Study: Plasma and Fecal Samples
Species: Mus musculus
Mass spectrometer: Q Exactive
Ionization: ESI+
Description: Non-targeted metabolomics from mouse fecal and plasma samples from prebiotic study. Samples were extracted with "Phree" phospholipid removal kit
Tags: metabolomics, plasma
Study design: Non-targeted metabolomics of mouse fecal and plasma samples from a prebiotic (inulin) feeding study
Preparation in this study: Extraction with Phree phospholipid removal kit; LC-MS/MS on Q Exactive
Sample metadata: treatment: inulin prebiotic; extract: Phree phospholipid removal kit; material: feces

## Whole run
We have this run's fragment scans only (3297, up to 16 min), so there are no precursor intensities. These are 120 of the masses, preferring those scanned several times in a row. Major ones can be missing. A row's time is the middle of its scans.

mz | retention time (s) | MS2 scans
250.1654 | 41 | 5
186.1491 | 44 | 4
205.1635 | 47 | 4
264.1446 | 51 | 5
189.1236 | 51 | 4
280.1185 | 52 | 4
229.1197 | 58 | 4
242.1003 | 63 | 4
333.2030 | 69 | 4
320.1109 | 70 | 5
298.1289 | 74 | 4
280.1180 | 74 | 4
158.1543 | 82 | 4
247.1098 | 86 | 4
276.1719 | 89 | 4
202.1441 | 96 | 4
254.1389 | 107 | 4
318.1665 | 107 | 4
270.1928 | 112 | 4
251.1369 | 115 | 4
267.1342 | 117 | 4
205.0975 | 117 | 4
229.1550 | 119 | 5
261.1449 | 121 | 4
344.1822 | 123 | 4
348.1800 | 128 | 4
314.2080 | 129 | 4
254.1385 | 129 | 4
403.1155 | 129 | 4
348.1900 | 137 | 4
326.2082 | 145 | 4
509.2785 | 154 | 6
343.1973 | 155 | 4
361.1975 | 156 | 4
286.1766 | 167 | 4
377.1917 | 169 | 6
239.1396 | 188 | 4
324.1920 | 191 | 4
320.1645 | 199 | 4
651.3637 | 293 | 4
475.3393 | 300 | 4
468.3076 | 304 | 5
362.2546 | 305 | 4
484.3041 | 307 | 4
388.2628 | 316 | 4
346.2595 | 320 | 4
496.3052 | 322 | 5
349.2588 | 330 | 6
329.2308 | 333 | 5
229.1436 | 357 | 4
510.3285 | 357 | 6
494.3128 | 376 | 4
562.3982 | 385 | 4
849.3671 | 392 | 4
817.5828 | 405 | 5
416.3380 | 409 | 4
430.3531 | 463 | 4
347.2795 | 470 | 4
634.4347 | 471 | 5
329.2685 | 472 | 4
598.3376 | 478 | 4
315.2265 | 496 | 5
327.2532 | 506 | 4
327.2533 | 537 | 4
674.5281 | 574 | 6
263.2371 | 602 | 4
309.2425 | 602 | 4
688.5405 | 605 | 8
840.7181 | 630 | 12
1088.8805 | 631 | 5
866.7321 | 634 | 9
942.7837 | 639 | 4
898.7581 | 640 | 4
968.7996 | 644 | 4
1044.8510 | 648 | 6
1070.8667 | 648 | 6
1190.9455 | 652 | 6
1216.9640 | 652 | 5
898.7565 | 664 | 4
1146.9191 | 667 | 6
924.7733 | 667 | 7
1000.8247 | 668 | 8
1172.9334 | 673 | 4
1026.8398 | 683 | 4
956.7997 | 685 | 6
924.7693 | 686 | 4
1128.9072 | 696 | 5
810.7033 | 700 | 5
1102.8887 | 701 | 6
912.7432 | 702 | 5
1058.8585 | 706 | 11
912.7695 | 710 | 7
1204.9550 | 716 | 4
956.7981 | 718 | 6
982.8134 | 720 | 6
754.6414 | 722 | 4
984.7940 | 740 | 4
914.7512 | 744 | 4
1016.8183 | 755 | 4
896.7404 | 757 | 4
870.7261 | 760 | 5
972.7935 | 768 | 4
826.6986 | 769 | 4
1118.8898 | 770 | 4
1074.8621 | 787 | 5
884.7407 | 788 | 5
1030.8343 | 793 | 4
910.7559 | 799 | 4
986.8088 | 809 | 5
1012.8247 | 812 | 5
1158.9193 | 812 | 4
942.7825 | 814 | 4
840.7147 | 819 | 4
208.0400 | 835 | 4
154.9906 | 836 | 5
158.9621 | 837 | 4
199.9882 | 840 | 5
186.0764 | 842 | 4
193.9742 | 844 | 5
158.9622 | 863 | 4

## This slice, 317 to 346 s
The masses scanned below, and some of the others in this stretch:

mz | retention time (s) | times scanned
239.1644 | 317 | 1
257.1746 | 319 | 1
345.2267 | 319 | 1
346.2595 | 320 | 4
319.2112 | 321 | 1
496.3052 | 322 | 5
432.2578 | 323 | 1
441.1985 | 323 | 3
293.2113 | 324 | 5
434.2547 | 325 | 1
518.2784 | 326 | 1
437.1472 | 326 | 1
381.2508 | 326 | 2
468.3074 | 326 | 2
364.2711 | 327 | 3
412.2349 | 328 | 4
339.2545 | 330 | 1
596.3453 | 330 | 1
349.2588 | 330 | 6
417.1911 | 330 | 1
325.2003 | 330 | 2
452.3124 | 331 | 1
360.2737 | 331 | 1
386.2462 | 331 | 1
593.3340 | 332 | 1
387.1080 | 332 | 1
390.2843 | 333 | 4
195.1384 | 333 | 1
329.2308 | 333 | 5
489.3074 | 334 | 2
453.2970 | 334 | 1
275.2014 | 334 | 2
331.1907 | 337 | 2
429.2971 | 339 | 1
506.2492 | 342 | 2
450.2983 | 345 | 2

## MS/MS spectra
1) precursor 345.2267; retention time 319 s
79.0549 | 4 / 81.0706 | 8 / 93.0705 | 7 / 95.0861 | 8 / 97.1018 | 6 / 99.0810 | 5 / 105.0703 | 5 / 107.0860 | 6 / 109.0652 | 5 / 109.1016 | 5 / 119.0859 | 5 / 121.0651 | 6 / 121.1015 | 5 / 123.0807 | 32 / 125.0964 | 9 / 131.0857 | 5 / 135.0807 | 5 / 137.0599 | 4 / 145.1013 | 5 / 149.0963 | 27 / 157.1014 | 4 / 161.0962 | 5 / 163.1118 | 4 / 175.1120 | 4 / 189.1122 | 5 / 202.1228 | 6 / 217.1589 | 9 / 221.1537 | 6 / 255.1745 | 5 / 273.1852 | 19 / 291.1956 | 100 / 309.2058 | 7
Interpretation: Likely formula C18H32O6 ([M+H]+, ion C18H33O6+).
Ranked candidates for C18H32O6 [M+H]+: delta14-10-PhytoF, CCC(O)C=CC1OC(C(O)CCCCCCCC(=O)O)CC1O (0.07); FA 18:2+4O, CCC(O)C1CC(O)C(C=CC(O)CCCCCCCC(=O)O)O1 (0.06); delta10-13-PhytoF, CCC1OC(C(O)C=CC(O)CCCCCCCC(=O)O)CC1O (0.04); delta14-9-PhytoF, CCC(O)C=CC(O)C1CC(O)C(CCCCCCCC(=O)O)O1 (0.04); other (0.79)
Peak formulas, by exact mass: m/z 79.0549 C6H7+; m/z 81.0706 C6H9+; m/z 93.0705 C7H9+; m/z 95.0861 C7H11+; m/z 97.1018 C7H13+; m/z 99.0810 C6H11O+; m/z 105.0703 C8H9+; m/z 107.0860 C8H11+; m/z 109.0652 C7H9O+; m/z 109.1016 C8H13+; m/z 119.0859 C9H11+; m/z 121.0651 C8H9O+; m/z 121.1015 C9H13+; m/z 123.0807 C8H11O+; m/z 125.0964 C8H13O+; m/z 131.0857 C10H11+; m/z 135.0807 C9H11O+; m/z 137.0599 C8H9O2+; m/z 145.1013 C11H13+; m/z 149.0963 C10H13O+; m/z 157.1014 C12H13+; m/z 161.0962 C11H13O+; m/z 163.1118 C11H15O+; m/z 175.1120 C12H15O+; m/z 189.1122 C9H17O4+; m/z 217.1589 C15H21O+; m/z 255.1745 C18H23O+; m/z 273.1852 C18H25O2+; m/z 291.1956 C18H27O3+ (3 H2O lost); m/z 309.2058 C18H29O4+ (2 H2O lost)

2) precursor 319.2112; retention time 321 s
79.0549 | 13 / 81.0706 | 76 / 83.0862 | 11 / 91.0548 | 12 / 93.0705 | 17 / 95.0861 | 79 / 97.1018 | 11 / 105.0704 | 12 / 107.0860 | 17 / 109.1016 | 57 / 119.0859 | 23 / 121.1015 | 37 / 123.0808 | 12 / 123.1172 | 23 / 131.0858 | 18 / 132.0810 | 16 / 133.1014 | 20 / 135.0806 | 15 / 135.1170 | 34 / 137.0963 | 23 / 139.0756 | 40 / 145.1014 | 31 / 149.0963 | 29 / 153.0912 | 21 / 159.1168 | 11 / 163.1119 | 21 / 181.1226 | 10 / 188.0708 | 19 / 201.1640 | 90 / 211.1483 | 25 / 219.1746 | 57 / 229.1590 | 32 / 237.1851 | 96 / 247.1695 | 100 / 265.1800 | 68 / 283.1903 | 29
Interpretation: Likely formula C16H30O6 ([M+H]+, ion C16H31O6+). Likely class: Fatty Acyls.
Ranked candidates for C16H30O6 [M+H]+: 7,8-dihydroxyhexadecanedioic acid, O=C(O)CCCCCCCC(O)C(O)CCCCCC(=O)O (0.23); other (0.77)
Peak formulas, by exact mass: m/z 79.0549 C6H7+; m/z 81.0706 C6H9+; m/z 83.0862 C6H11+; m/z 91.0548 C7H7+; m/z 93.0705 C7H9+; m/z 95.0861 C7H11+; m/z 97.1018 C7H13+; m/z 105.0704 C8H9+; m/z 107.0860 C8H11+; m/z 109.1016 C8H13+; m/z 119.0859 C9H11+; m/z 121.1015 C9H13+; m/z 123.0808 C8H11O+; m/z 123.1172 C9H15+; m/z 131.0858 C10H11+; m/z 133.1014 C10H13+; m/z 135.0806 C9H11O+; m/z 135.1170 C10H15+; m/z 137.0963 C9H13O+; m/z 139.0756 C8H11O2+; m/z 145.1014 C11H13+; m/z 149.0963 C10H13O+; m/z 153.0912 C9H13O2+; m/z 159.1168 C12H15+; m/z 163.1119 C11H15O+; m/z 201.1640 C15H21+; m/z 219.1746 C15H23O+; m/z 229.1590 C16H21O+; m/z 237.1851 C15H25O2+; m/z 247.1695 C16H23O2+; m/z 265.1800 C16H25O3+ (3 H2O lost); m/z 283.1903 C16H27O4+ (2 H2O lost)

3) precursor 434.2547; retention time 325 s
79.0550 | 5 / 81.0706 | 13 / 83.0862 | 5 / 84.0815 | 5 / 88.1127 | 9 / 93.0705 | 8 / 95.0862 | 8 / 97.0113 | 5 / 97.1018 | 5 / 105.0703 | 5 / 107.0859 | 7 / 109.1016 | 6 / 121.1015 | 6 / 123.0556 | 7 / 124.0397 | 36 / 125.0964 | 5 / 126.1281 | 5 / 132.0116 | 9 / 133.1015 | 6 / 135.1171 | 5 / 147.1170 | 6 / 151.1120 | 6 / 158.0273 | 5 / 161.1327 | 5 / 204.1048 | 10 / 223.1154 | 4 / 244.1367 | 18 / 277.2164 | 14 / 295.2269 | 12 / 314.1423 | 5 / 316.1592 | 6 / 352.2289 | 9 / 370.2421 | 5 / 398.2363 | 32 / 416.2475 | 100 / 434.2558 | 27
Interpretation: Likely formula C21H39NO6S ([M+H]+, ion C21H40NO6S+).
Peak formulas, by exact mass: m/z 79.0550 C6H7+; m/z 81.0706 C6H9+; m/z 83.0862 C6H11+; m/z 84.0815 C5H10N+; m/z 88.1127 C5H14N+; m/z 93.0705 C7H9+; m/z 95.0862 C7H11+; m/z 97.0113 C5H5S+; m/z 97.1018 C7H13+; m/z 105.0703 C8H9+; m/z 107.0859 C8H11+; m/z 109.1016 C8H13+; m/z 121.1015 C9H13+; m/z 124.0397 C6H6NO2+; m/z 125.0964 C8H13O+; m/z 126.1281 C8H16N+; m/z 132.0116 C4H6NO2S+; m/z 133.1015 C10H13+; m/z 135.1171 C10H15+; m/z 147.1170 C11H15+; m/z 151.1120 C10H15O+; m/z 158.0273 C6H8NO2S+; m/z 161.1327 C12H17+; m/z 204.1048 C9H18NO2S+; m/z 223.1154 C13H19OS+; m/z 244.1367 C12H22NO2S+; m/z 277.2164 C18H29O2+; m/z 295.2269 C18H31O3+; m/z 316.1592 C15H26NO4S+; m/z 370.2421 C20H36NO3S+ (CH2O2 + H2O lost); m/z 398.2363 C21H36NO4S+ (2 H2O lost); m/z 416.2475 C21H38NO5S+ (H2O lost); m/z 434.2558 C21H40NO6S+ (precursor)

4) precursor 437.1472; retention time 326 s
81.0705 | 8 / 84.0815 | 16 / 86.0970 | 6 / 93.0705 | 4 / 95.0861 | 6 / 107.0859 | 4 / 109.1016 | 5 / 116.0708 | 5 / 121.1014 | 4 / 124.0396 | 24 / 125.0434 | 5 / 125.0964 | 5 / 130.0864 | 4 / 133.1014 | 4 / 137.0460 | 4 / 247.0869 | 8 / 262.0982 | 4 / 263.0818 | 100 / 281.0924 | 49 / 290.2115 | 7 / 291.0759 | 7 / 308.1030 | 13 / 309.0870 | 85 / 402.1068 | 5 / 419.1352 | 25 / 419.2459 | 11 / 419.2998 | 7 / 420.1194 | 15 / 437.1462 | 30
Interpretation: Likely formula C22H20N4O6 ([M+H]+, ion C22H21N4O6+).
Ranked candidates for C22H20N4O6 [M+H]+: NC(=O)CCC(NC(=O)c1cc2c([nH]c3ccccc32)c(-c2ccc(CO)o2)n1)C(=O)O (in silico) (0.22); other (0.78)
Peak formulas, by exact mass: m/z 81.0705 C6H9+; m/z 84.0815 C5H10N+; m/z 86.0970 C5H12N+; m/z 93.0705 C7H9+; m/z 95.0861 C7H11+; m/z 107.0859 C8H11+; m/z 109.1016 C8H13+; m/z 116.0708 C5H10NO2+; m/z 121.1014 C9H13+; m/z 124.0396 C6H6NO2+; m/z 125.0964 C8H13O+; m/z 130.0864 C6H12NO2+; m/z 133.1014 C10H13+; m/z 137.0460 C5H5N4O+; m/z 247.0869 C16H11N2O+; m/z 262.0982 C16H12N3O+; m/z 263.0818 C16H11N2O2+; m/z 281.0924 C16H13N2O3+; m/z 291.0759 C17H11N2O3+; m/z 308.1030 C17H14N3O3+; m/z 309.0870 C17H13N2O4+; m/z 419.1352 C22H19N4O5+ (H2O lost); m/z 420.1194 C22H18N3O6+ (NH3 lost); m/z 437.1462 C22H21N4O6+ (precursor)

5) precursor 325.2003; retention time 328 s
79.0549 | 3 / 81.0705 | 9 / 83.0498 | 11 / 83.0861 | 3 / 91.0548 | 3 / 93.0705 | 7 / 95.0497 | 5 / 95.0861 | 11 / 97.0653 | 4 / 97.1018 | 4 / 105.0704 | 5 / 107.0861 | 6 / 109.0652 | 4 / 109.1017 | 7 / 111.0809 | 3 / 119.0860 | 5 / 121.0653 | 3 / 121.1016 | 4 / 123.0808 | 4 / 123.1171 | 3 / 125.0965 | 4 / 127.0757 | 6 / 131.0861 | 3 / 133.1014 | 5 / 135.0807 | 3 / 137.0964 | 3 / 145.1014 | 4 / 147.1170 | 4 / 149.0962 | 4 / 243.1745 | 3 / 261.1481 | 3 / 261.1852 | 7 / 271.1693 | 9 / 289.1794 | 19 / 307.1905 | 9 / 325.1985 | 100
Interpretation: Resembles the [M+H-H2O]+ spectrum of FA 18:2;O3 (m/z 311.2217); the precursor differs by +O -H2. Ion formula C18H29O5+. The formula is firmer than the structure.
Peak formulas, by exact mass: m/z 79.0549 C6H7+; m/z 81.0705 C6H9+; m/z 83.0498 C5H7O+; m/z 83.0861 C6H11+; m/z 91.0548 C7H7+; m/z 93.0705 C7H9+; m/z 95.0497 C6H7O+; m/z 95.0861 C7H11+; m/z 97.0653 C6H9O+; m/z 97.1018 C7H13+; m/z 105.0704 C8H9+; m/z 107.0861 C8H11+; m/z 109.0652 C7H9O+; m/z 109.1017 C8H13+; m/z 111.0809 C7H11O+; m/z 119.0860 C9H11+; m/z 121.0653 C8H9O+; m/z 121.1016 C9H13+; m/z 123.0808 C8H11O+; m/z 123.1171 C9H15+; m/z 125.0965 C8H13O+; m/z 131.0861 C10H11+; m/z 133.1014 C10H13+; m/z 135.0807 C9H11O+; m/z 137.0964 C9H13O+; m/z 145.1014 C11H13+; m/z 147.1170 C11H15+; m/z 149.0962 C10H13O+; m/z 243.1745 C17H23O+; m/z 271.1693 C18H23O2+ (3 H2O lost); m/z 289.1794 C18H25O3+ (2 H2O lost); m/z 307.1905 C18H27O4+ (H2O lost); m/z 325.1985 C18H29O5+ (precursor)

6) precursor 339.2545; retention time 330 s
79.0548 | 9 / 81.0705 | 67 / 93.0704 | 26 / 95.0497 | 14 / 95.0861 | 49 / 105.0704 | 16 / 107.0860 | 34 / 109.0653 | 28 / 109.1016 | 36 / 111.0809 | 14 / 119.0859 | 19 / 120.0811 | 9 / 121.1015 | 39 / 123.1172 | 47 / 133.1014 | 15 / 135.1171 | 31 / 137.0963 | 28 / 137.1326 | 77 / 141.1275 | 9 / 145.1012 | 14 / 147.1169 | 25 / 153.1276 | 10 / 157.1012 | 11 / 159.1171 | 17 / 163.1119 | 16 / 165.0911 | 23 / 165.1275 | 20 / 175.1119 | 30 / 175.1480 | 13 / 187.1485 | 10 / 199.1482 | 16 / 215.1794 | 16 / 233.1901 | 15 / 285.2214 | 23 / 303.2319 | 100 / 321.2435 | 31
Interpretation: Likely formula C20H34O4 ([M+H]+, ion C20H35O4+).
Peak formulas, by exact mass: m/z 79.0548 C6H7+; m/z 81.0705 C6H9+; m/z 93.0704 C7H9+; m/z 95.0497 C6H7O+; m/z 95.0861 C7H11+; m/z 105.0704 C8H9+; m/z 107.0860 C8H11+; m/z 109.0653 C7H9O+; m/z 109.1016 C8H13+; m/z 111.0809 C7H11O+; m/z 119.0859 C9H11+; m/z 121.1015 C9H13+; m/z 123.1172 C9H15+; m/z 133.1014 C10H13+; m/z 135.1171 C10H15+; m/z 137.0963 C9H13O+; m/z 137.1326 C10H17+; m/z 141.1275 C9H17O+; m/z 145.1012 C11H13+; m/z 147.1169 C11H15+; m/z 153.1276 C10H17O+; m/z 157.1012 C12H13+; m/z 159.1171 C12H15+; m/z 163.1119 C11H15O+; m/z 165.0911 C10H13O2+; m/z 165.1275 C11H17O+; m/z 175.1119 C12H15O+; m/z 175.1480 C13H19+; m/z 233.1901 C16H25O+; m/z 285.2214 C20H29O+ (3 H2O lost); m/z 303.2319 C20H31O2+ (2 H2O lost); m/z 321.2435 C20H33O3+ (H2O lost)

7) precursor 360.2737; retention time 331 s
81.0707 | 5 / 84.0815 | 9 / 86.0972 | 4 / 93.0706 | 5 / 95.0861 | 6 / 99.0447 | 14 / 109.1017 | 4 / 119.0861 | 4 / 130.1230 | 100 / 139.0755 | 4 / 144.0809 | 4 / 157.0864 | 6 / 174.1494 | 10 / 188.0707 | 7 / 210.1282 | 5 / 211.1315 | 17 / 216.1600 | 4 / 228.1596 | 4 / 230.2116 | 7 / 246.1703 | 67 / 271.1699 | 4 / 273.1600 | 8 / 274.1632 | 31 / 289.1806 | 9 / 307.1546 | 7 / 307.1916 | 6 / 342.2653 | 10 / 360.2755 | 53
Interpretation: Tentative composition C19H38NO5+.
Peak formulas, by exact mass: m/z 81.0707 C6H9+; m/z 84.0815 C5H10N+; m/z 86.0972 C5H12N+; m/z 93.0706 C7H9+; m/z 95.0861 C7H11+; m/z 99.0447 C5H7O2+; m/z 109.1017 C8H13+; m/z 119.0861 C9H11+; m/z 130.1230 C7H16NO+; m/z 139.0755 C8H11O2+; m/z 144.0809 C10H10N+; m/z 157.0864 C8H13O3+; m/z 174.1494 C9H20NO2+; m/z 216.1600 C11H22NO3+; m/z 228.1596 C12H22NO3+; m/z 230.2116 C13H28NO2+; m/z 246.1703 C12H24NO4+; m/z 342.2653 C19H36NO4+ (H2O lost); m/z 360.2755 C19H38NO5+ (precursor)

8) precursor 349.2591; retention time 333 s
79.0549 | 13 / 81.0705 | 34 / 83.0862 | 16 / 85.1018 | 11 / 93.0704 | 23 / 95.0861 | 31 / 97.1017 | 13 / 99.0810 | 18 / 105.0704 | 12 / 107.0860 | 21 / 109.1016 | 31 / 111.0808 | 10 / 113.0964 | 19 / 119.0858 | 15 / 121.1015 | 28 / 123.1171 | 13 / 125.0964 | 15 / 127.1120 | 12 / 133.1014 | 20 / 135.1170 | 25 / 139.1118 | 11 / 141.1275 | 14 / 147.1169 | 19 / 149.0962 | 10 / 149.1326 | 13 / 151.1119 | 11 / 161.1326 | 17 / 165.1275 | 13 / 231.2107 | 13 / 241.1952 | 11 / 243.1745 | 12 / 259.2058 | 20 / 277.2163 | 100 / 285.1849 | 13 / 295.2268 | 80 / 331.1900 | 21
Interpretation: Likely formula C18H36O6 ([M+H]+, ion C18H37O6+).
Ranked candidates for C18H36O6 [M+H]+: 9,10,12,13-Tetrahydroxyoctadecanoic acid, CCCCCC(O)C(O)CC(O)C(O)CCCCCCCC(=O)O (0.11); Tetrasclerol E, CCCC(O)C(O)CCC(O)C(O)CCCCCCCCC(=O)O (0.04); other (0.85)
Peak formulas, by exact mass: m/z 79.0549 C6H7+; m/z 81.0705 C6H9+; m/z 83.0862 C6H11+; m/z 85.1018 C6H13+; m/z 93.0704 C7H9+; m/z 95.0861 C7H11+; m/z 97.1017 C7H13+; m/z 99.0810 C6H11O+; m/z 105.0704 C8H9+; m/z 107.0860 C8H11+; m/z 109.1016 C8H13+; m/z 111.0808 C7H11O+; m/z 113.0964 C7H13O+; m/z 119.0858 C9H11+; m/z 121.1015 C9H13+; m/z 123.1171 C9H15+; m/z 125.0964 C8H13O+; m/z 127.1120 C8H15O+; m/z 133.1014 C10H13+; m/z 135.1170 C10H15+; m/z 139.1118 C9H15O+; m/z 141.1275 C9H17O+; m/z 147.1169 C11H15+; m/z 149.0962 C10H13O+; m/z 149.1326 C11H17+; m/z 151.1119 C10H15O+; m/z 161.1326 C12H17+; m/z 165.1275 C11H17O+; m/z 231.2107 C17H27+; m/z 259.2058 C18H27O+; m/z 277.2163 C18H29O2+; m/z 295.2268 C18H31O3+ (3 H2O lost)

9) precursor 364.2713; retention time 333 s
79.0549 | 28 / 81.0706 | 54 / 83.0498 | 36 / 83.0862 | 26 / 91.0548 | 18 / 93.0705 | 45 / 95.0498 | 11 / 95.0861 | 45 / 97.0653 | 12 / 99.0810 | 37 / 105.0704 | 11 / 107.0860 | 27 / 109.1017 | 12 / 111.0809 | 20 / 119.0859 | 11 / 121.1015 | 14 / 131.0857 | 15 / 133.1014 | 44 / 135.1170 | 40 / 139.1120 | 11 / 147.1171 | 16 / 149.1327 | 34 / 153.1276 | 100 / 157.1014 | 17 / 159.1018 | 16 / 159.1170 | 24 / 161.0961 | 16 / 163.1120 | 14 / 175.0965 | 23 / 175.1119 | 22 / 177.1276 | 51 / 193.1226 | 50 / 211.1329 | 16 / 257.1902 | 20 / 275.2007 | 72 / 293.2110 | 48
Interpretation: A weak lead: FA 18:1;O4, C18H34O6, [M+NH4]+.
Peak formulas, by exact mass: m/z 79.0549 C6H7+; m/z 81.0706 C6H9+; m/z 83.0498 C5H7O+; m/z 83.0862 C6H11+; m/z 91.0548 C7H7+; m/z 93.0705 C7H9+; m/z 95.0498 C6H7O+; m/z 95.0861 C7H11+; m/z 97.0653 C6H9O+; m/z 99.0810 C6H11O+; m/z 105.0704 C8H9+; m/z 107.0860 C8H11+; m/z 109.1017 C8H13+; m/z 111.0809 C7H11O+; m/z 119.0859 C9H11+; m/z 121.1015 C9H13+; m/z 131.0857 C10H11+; m/z 133.1014 C10H13+; m/z 135.1170 C10H15+; m/z 139.1120 C9H15O+; m/z 147.1171 C11H15+; m/z 149.1327 C11H17+; m/z 153.1276 C10H17O+; m/z 157.1014 C12H13+; m/z 159.1018 C8H15O3+; m/z 159.1170 C12H15+; m/z 161.0961 C11H13O+; m/z 163.1120 C11H15O+; m/z 175.0965 C8H15O4+; m/z 175.1119 C12H15O+; m/z 177.1276 C12H17O+; m/z 193.1226 C12H17O2+; m/z 275.2007 C18H27O2+; m/z 293.2110 C18H29O3+

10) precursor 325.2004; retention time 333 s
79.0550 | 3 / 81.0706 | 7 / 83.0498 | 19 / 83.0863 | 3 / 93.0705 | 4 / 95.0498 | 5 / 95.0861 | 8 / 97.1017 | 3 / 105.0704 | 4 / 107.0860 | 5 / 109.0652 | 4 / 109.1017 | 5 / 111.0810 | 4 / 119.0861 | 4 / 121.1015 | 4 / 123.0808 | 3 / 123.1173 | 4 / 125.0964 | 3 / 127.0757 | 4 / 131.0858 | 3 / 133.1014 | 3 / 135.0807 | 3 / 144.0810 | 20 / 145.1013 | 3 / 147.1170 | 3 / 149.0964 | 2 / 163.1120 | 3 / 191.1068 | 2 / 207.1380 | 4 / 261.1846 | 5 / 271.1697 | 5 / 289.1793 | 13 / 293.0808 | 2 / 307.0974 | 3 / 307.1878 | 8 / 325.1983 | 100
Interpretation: Neutral losses: 2 H2O to 289.1793, 3 H2O to 271.1697, CH2O2 + H2O to 261.1846. By mass alone: 147.1170 C11H15+, 145.1013 C11H13+, 144.0810 C10H10N+, 133.1014 C10H13+, 131.0858 C10H11+, 127.0757 C7H11O2+, 125.0964 C8H13O+, 123.1173 C9H15+, 123.0808 C8H11O+, 121.1015 C9H13+, 119.0861 C9H11+, 111.0810 C7H11O+, 109.1017 C8H13+, 109.0652 C7H9O+, 107.0860 C8H11+, 105.0704 C8H9+, 97.1017 C7H13+, 95.0861 C7H11+, 95.0498 C6H7O+, 93.0705 C7H9+, 83.0863 C6H11+, 83.0498 C5H7O+, 81.0706 C6H9+, 79.0550 C6H7+.

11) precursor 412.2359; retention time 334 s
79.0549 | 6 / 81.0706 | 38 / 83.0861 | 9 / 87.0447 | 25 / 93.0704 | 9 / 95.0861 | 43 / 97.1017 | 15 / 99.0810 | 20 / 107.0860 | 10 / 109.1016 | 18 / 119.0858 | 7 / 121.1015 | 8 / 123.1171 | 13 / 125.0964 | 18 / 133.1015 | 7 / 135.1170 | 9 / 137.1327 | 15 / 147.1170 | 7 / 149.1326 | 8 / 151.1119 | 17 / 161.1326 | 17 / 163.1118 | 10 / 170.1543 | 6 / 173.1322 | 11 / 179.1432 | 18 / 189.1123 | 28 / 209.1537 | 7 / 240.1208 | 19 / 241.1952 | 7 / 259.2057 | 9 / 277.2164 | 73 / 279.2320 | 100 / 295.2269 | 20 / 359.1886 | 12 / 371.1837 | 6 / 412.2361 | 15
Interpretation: Tentative composition C18H38NO7S+. A better scan would help confirm this.
Peak formulas, by exact mass: m/z 79.0549 C6H7+; m/z 81.0706 C6H9+; m/z 83.0861 C6H11+; m/z 87.0447 C4H7O2+; m/z 93.0704 C7H9+; m/z 95.0861 C7H11+; m/z 97.1017 C7H13+; m/z 99.0810 C6H11O+; m/z 107.0860 C8H11+; m/z 109.1016 C8H13+; m/z 119.0858 C9H11+; m/z 121.1015 C9H13+; m/z 123.1171 C9H15+; m/z 125.0964 C8H13O+; m/z 133.1015 C10H13+; m/z 135.1170 C10H15+; m/z 137.1327 C10H17+; m/z 147.1170 C11H15+; m/z 149.1326 C11H17+; m/z 151.1119 C10H15O+; m/z 161.1326 C12H17+; m/z 163.1118 C11H15O+; m/z 170.1543 C10H20NO+; m/z 173.1322 C13H17+; m/z 179.1432 C12H19O+; m/z 189.1123 C9H17O4+; m/z 209.1537 C13H21O2+; m/z 359.1886 C18H31O5S+ (2 H2O + NH3 lost); m/z 412.2361 C18H38NO7S+ (precursor)

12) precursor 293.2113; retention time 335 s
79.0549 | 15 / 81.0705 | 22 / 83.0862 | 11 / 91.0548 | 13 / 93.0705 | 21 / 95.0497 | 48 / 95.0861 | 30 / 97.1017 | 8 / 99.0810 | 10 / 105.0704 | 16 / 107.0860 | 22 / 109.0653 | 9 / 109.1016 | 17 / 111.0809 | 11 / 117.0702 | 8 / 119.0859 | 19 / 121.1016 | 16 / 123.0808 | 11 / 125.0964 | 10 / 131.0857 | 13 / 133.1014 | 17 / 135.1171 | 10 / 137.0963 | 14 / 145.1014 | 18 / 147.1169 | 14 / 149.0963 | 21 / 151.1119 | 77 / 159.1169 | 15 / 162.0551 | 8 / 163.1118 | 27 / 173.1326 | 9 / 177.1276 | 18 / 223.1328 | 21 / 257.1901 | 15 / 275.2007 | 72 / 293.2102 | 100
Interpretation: Ion formula C18H29O3+; adduct and structure open.
Peak formulas, by exact mass: m/z 79.0549 C6H7+; m/z 81.0705 C6H9+; m/z 83.0862 C6H11+; m/z 91.0548 C7H7+; m/z 93.0705 C7H9+; m/z 95.0497 C6H7O+; m/z 95.0861 C7H11+; m/z 97.1017 C7H13+; m/z 99.0810 C6H11O+; m/z 105.0704 C8H9+; m/z 107.0860 C8H11+; m/z 109.0653 C7H9O+; m/z 109.1016 C8H13+; m/z 111.0809 C7H11O+; m/z 117.0702 C9H9+; m/z 119.0859 C9H11+; m/z 121.1016 C9H13+; m/z 123.0808 C8H11O+; m/z 125.0964 C8H13O+; m/z 131.0857 C10H11+; m/z 133.1014 C10H13+; m/z 135.1171 C10H15+; m/z 137.0963 C9H13O+; m/z 145.1014 C11H13+; m/z 147.1169 C11H15+; m/z 149.0963 C10H13O+; m/z 151.1119 C10H15O+; m/z 159.1169 C12H15+; m/z 163.1118 C11H15O+; m/z 173.1326 C13H17+; m/z 177.1276 C12H17O+; m/z 223.1328 C13H19O3+ (C5H10 lost); m/z 257.1901 C18H25O+ (2 H2O lost); m/z 275.2007 C18H27O2+ (H2O lost); m/z 293.2102 C18H29O3+ (precursor)

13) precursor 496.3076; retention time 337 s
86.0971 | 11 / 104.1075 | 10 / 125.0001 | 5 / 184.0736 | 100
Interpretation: [M+H]+ of PC 15:0, C23H46NO8P.
Peak formulas, by exact mass: m/z 86.0971 C5H12N+; m/z 104.1075 C5H14NO+; m/z 125.0001 C2H6O4P+; m/z 184.0736 C5H15NO4P+

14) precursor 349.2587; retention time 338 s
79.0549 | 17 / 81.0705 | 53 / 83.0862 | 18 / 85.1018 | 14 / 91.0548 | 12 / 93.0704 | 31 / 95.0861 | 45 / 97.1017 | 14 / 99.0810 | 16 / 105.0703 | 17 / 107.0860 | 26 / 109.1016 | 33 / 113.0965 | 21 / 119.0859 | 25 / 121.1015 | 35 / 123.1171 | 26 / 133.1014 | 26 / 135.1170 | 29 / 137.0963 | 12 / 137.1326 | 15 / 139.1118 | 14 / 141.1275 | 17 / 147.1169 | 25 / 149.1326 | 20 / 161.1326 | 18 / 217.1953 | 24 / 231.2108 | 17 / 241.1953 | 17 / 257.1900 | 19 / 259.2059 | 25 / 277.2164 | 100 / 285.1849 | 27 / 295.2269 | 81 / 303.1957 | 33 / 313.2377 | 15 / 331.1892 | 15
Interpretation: Likely formula C18H36O6 ([M+H]+, ion C18H37O6+).
Ranked candidates for C18H36O6 [M+H]+: 9,10,12,13-Tetrahydroxyoctadecanoic acid, CCCCCC(O)C(O)CC(O)C(O)CCCCCCCC(=O)O (0.23); Tetrasclerol E, CCCC(O)C(O)CCC(O)C(O)CCCCCCCCC(=O)O (0.04); other (0.73)
Peak formulas, by exact mass: m/z 79.0549 C6H7+; m/z 81.0705 C6H9+; m/z 83.0862 C6H11+; m/z 85.1018 C6H13+; m/z 91.0548 C7H7+; m/z 93.0704 C7H9+; m/z 95.0861 C7H11+; m/z 97.1017 C7H13+; m/z 99.0810 C6H11O+; m/z 105.0703 C8H9+; m/z 107.0860 C8H11+; m/z 109.1016 C8H13+; m/z 113.0965 C7H13O+; m/z 119.0859 C9H11+; m/z 121.1015 C9H13+; m/z 123.1171 C9H15+; m/z 133.1014 C10H13+; m/z 135.1170 C10H15+; m/z 137.0963 C9H13O+; m/z 137.1326 C10H17+; m/z 139.1118 C9H15O+; m/z 141.1275 C9H17O+; m/z 147.1169 C11H15+; m/z 149.1326 C11H17+; m/z 161.1326 C12H17+; m/z 217.1953 C16H25+; m/z 231.2108 C17H27+; m/z 259.2059 C18H27O+; m/z 277.2164 C18H29O2+; m/z 295.2269 C18H31O3+ (3 H2O lost); m/z 313.2377 C18H33O4+ (2 H2O lost)

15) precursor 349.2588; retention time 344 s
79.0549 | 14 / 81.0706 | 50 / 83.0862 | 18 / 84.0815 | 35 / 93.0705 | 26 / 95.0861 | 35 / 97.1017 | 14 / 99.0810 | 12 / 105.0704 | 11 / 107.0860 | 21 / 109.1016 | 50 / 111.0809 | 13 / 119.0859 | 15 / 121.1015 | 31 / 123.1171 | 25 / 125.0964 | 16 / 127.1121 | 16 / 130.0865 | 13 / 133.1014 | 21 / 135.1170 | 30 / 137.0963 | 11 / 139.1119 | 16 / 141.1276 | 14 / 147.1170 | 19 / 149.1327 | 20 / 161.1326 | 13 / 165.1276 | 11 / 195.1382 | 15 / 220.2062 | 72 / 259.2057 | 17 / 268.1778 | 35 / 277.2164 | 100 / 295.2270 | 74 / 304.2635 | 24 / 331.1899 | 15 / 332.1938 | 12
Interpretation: Neutral losses: 3 H2O to 295.2270. By mass alone: 149.1327 C11H17+, 147.1170 C11H15+, 135.1170 C10H15+, 133.1014 C10H13+, 127.1121 C8H15O+, 123.1171 C9H15+, 121.1015 C9H13+, 119.0859 C9H11+, 111.0809 C7H11O+, 109.1016 C8H13+, 107.0860 C8H11+, 105.0704 C8H9+, 99.0810 C6H11O+, 97.1017 C7H13+, 95.0861 C7H11+, 93.0705 C7H9+, 84.0815 C5H10N+, 83.0862 C6H11+, 81.0706 C6H9+, 79.0549 C6H7+. Possible markers: 84.0815 (lysine or pipecolate immonium).

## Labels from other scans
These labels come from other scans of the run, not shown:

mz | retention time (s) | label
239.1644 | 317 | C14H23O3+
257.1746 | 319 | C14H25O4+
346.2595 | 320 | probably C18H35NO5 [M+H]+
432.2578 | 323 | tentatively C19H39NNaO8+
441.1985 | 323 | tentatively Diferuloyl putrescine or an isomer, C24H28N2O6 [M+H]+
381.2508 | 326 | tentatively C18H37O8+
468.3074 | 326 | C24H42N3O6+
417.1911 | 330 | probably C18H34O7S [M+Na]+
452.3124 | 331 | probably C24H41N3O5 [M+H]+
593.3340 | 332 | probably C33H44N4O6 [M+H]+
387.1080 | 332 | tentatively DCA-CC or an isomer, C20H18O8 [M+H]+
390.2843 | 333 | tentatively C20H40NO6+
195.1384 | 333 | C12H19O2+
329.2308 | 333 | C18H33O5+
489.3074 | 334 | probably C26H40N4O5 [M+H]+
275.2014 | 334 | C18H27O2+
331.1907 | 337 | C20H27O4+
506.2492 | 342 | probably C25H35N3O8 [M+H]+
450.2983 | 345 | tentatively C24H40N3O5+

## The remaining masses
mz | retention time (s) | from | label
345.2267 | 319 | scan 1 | probably C18H32O6 [M+H]+
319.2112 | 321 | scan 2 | probably C16H30O6 [M+H]+
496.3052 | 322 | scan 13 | PC 15:0, C23H46NO8P [M+H]+
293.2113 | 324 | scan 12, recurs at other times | C18H29O3+ (perhaps background, or a peak's tail)
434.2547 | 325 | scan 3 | probably C21H39NO6S [M+H]+
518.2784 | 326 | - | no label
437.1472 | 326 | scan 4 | probably C22H20N4O6 [M+H]+
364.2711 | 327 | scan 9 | tentatively FA 18:1;O4, C18H34O6 [M+NH4]+
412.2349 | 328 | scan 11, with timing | probably [M+NH4]+ of the molecule that gives 417.1911 (C18H34O7S)
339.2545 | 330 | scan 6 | probably C20H34O4 [M+H]+
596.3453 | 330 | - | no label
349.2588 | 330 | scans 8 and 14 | probably C18H36O6 [M+H]+
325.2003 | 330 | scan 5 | C18H29O5+
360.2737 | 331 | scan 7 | tentatively C19H38NO5+
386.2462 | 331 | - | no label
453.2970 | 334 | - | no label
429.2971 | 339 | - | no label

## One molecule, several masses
- At 330 s, 2 masses probably come from one molecule, C18H34O7S: 417.1911 [M+Na]+ and 412.2349 [M+NH4]+.